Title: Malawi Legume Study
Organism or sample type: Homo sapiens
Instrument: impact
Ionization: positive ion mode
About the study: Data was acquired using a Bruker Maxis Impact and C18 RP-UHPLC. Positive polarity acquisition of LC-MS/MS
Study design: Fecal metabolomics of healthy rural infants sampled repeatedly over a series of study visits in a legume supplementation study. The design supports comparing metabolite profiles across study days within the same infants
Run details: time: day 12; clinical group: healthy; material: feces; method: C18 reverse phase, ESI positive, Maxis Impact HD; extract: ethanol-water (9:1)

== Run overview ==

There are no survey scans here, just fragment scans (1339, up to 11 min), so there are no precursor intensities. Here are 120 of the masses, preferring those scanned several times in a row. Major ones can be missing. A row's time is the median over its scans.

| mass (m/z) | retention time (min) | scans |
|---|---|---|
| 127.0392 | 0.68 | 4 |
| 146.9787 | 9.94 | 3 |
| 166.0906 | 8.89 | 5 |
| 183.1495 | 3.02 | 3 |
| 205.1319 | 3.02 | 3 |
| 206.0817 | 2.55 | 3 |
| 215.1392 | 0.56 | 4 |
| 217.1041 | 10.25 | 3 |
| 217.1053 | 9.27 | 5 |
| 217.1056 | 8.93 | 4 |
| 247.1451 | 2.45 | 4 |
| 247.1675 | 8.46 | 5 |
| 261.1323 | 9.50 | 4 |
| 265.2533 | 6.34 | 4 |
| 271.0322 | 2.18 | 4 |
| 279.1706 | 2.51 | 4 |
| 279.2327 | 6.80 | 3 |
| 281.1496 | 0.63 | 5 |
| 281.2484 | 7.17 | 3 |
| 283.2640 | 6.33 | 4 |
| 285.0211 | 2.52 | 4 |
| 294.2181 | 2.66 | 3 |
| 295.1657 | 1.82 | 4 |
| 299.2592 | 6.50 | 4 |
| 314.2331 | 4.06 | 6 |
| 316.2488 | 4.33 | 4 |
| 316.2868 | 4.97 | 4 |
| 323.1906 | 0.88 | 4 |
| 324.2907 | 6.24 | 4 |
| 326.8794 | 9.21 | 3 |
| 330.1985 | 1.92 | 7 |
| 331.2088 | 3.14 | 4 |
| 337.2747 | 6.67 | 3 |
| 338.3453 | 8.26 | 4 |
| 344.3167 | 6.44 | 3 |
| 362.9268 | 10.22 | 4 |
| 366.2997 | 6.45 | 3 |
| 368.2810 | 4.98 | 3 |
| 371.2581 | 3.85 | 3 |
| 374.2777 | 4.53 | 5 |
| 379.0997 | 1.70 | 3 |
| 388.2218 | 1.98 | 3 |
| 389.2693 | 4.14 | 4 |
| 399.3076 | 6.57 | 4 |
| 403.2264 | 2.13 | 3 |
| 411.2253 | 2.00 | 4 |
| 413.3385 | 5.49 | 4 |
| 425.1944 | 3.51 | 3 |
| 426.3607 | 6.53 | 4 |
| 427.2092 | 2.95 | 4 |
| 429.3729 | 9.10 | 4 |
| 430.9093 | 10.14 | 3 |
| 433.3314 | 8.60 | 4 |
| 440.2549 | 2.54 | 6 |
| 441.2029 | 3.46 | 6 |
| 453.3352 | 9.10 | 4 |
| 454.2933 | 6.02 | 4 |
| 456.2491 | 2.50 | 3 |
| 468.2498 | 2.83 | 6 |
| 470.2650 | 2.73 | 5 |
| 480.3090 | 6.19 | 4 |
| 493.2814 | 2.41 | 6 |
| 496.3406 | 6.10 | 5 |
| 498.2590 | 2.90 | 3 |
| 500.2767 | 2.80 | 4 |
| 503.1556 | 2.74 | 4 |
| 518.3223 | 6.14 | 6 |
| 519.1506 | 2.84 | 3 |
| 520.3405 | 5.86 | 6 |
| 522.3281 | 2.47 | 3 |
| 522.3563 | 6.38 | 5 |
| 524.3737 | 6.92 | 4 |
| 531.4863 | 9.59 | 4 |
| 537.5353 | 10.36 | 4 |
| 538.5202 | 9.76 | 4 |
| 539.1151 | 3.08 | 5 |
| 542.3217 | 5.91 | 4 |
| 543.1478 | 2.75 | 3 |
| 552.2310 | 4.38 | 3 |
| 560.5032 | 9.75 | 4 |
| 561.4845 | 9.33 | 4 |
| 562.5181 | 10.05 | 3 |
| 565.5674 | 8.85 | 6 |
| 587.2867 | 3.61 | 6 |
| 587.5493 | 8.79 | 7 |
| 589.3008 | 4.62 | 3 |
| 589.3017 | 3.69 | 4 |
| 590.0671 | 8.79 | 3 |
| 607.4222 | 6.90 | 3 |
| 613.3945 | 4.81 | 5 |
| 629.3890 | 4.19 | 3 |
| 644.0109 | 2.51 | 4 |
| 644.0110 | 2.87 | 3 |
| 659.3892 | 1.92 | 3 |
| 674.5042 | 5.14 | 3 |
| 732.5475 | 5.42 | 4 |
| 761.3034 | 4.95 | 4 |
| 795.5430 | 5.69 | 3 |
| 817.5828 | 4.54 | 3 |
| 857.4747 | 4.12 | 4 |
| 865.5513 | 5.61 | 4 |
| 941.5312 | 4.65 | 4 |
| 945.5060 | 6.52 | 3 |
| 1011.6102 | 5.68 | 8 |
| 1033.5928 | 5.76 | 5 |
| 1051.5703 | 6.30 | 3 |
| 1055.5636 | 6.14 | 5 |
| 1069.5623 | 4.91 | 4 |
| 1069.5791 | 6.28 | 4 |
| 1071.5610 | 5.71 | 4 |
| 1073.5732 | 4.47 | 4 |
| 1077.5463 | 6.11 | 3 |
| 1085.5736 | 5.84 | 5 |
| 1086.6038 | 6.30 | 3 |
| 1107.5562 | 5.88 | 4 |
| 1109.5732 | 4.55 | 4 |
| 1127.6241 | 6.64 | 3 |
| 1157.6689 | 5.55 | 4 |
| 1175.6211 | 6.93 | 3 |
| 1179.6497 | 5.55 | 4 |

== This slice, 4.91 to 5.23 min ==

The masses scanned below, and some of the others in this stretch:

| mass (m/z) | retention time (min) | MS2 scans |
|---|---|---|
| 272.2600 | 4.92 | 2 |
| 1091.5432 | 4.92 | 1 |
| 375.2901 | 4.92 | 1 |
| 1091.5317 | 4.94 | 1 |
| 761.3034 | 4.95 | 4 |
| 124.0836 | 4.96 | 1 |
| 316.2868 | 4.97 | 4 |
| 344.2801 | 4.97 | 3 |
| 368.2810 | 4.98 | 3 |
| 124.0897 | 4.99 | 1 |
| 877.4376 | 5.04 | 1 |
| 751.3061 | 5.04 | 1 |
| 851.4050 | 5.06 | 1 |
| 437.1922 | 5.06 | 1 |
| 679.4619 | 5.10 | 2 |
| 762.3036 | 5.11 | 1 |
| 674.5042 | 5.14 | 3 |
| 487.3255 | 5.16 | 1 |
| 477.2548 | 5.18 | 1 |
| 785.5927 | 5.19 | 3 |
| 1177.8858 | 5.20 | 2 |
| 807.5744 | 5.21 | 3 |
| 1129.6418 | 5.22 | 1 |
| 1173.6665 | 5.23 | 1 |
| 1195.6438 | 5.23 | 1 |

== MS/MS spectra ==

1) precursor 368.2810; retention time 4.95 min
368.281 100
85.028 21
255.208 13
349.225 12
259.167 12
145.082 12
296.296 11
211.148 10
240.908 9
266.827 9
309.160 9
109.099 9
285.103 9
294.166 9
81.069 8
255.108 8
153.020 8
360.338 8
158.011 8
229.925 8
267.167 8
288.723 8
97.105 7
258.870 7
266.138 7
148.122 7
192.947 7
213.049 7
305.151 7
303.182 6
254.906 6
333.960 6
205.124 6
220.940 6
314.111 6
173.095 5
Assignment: Tentative composition C21H38NO4+.

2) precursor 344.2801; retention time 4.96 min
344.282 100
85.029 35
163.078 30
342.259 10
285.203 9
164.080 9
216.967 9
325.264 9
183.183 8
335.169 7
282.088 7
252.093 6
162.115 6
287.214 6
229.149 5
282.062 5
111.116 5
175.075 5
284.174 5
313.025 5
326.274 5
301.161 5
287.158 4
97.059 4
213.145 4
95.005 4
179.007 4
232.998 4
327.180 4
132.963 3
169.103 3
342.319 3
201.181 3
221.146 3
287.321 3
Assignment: Tentative composition C19H38NO4+.

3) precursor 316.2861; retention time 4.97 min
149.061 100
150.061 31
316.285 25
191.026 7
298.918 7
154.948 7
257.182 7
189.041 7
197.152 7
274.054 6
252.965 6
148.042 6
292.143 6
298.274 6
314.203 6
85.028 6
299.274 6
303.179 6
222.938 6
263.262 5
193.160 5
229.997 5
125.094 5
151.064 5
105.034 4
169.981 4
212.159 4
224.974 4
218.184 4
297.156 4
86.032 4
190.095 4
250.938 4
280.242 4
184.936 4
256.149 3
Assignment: Tentative composition C18H38NO3+. Much of the strong signal is not assigned to this ion.

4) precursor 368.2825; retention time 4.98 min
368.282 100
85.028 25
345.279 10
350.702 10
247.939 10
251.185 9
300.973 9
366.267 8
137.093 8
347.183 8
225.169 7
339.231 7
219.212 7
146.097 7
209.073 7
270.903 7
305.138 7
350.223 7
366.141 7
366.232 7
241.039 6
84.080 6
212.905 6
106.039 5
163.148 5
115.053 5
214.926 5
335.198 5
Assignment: Tentative composition C21H38NO4+. This scan alone may not settle the call.

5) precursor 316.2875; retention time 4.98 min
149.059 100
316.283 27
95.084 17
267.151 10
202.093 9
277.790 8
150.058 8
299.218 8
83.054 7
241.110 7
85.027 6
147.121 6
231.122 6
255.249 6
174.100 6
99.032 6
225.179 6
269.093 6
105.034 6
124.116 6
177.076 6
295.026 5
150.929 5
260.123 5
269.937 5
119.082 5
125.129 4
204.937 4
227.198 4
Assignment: Ion formula C18H38NO3+; adduct and structure open. This scan alone may not settle the call.

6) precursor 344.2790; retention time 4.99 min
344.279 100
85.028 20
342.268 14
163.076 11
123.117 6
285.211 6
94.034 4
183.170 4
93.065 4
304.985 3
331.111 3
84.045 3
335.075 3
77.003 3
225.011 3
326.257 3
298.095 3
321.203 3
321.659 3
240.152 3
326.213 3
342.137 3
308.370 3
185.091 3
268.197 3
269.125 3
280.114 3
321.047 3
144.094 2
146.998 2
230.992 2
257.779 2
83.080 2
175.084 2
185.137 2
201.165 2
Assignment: Tentative composition C19H38NO4+.

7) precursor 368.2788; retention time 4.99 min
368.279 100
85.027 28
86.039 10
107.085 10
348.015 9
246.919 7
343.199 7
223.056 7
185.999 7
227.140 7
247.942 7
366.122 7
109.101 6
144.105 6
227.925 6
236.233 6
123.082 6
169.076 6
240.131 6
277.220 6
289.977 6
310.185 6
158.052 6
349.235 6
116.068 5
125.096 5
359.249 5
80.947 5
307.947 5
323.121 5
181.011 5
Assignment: Tentative composition C21H38NO4+.

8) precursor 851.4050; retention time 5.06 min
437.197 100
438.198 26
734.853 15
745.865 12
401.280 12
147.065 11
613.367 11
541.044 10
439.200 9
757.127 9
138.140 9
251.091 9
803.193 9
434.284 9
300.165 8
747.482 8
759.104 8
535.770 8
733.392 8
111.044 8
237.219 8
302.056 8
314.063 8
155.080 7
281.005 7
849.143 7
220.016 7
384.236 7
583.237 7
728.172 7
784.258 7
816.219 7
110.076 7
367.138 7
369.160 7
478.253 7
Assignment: Tentative composition C48H60NaO12+. This scan alone may not settle the call. (p = 0.77).
Assigned peaks: m/z 401.280 C27H38NaO+; m/z 147.065 C6H11O4+; m/z 111.044 C6H7O2+

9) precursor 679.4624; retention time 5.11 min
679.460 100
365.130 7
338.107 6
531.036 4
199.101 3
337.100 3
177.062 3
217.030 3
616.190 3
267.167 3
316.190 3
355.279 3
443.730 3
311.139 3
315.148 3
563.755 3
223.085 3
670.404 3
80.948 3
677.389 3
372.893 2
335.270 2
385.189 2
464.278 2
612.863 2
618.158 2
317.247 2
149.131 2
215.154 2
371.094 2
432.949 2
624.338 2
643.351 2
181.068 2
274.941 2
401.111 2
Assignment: Tentative composition C33H68NaO12+. This ion alone may not settle the call.

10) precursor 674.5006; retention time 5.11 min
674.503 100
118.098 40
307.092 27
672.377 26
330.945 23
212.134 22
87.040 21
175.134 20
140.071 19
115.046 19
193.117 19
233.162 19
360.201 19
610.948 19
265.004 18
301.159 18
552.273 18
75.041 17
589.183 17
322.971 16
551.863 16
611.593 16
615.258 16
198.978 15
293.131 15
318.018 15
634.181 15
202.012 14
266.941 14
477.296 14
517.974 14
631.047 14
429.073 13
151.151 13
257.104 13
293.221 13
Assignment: Tentative composition C33H72NO12+. This scan alone may not settle the call. Much of the strong signal is not assigned to this ion.

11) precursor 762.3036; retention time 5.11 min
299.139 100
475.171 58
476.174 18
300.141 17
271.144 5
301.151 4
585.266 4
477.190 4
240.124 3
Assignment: Tentative composition C39H45N4O12+. What was isolated is the M+1 isotope of that ion. (p = 0.68)

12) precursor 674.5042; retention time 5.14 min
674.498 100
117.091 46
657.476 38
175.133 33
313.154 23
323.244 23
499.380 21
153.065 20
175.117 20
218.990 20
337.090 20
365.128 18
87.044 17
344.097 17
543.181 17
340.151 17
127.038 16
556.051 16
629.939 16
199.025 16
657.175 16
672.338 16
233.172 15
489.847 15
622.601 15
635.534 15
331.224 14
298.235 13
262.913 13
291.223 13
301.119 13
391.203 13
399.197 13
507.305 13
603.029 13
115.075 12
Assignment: Neutral losses: NH3 to 657.476. Fragments with one fitting formula: 87.044 C4H7O2+. Formula: undetermined. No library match.

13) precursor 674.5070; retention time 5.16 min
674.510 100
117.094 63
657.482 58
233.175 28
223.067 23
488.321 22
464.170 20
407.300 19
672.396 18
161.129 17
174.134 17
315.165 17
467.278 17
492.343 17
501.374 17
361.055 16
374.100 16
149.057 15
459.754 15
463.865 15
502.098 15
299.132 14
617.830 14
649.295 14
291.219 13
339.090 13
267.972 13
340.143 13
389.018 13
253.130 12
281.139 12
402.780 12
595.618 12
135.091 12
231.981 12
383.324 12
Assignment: Tentative composition C33H72NO12+. This scan alone may not settle the call.

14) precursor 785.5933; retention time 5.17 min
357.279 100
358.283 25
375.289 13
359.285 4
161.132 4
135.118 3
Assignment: Ion formula C48H81O8+; adduct and structure open. (p = 1.00). Class: Steroids and steroid derivatives.
Assigned peaks: m/z 375.289 C24H39O3+; m/z 357.279 C24H37O2+

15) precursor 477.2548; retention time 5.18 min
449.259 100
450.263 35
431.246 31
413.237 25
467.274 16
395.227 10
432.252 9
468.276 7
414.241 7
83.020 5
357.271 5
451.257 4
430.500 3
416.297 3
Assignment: Neutral losses: CO to 449.259, CH2O2 to 431.246, CH2O2 + H2O to 413.237. Formula: undetermined. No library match.

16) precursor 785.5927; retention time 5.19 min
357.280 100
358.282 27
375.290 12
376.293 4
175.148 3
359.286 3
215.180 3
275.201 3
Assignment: Ion formula C48H81O8+; adduct and structure open. (p = 1.00). Class: Steroids and steroid derivatives.
Assigned peaks: m/z 375.290 C24H39O3+; m/z 357.280 C24H37O2+

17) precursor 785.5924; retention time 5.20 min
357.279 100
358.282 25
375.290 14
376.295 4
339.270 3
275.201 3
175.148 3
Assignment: Ion formula C48H81O8+; adduct and structure open. (p = 1.00).
Assigned peaks: m/z 375.290 C24H39O3+; m/z 357.279 C24H37O2+

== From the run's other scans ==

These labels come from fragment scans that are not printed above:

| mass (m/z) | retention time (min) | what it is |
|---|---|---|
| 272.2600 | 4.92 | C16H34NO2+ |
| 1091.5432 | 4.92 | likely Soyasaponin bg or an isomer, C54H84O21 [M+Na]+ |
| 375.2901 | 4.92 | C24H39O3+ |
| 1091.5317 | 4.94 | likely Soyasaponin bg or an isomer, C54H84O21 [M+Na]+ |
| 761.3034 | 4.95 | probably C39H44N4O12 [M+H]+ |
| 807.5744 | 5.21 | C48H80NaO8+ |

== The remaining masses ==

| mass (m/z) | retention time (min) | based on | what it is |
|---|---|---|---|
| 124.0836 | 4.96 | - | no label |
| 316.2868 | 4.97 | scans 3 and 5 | tentatively C18H38NO3+ (the spectrum may be mixed) |
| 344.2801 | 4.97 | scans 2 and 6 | tentatively C19H38NO4+ |
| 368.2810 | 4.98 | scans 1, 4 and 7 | tentatively C21H38NO4+ |
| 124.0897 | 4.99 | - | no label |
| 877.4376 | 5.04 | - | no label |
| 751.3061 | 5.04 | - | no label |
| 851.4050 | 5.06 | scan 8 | tentatively C48H60NaO12+ |
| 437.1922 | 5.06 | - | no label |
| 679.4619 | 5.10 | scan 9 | tentatively C33H68NaO12+ |
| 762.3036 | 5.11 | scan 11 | perhaps an isotope peak of C39H45N4O12+ |
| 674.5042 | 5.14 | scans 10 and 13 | tentatively C33H72NO12+ (the spectrum may be mixed) |
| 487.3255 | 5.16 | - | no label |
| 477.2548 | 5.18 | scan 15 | no label |
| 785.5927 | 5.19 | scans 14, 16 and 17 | C48H81O8+ |
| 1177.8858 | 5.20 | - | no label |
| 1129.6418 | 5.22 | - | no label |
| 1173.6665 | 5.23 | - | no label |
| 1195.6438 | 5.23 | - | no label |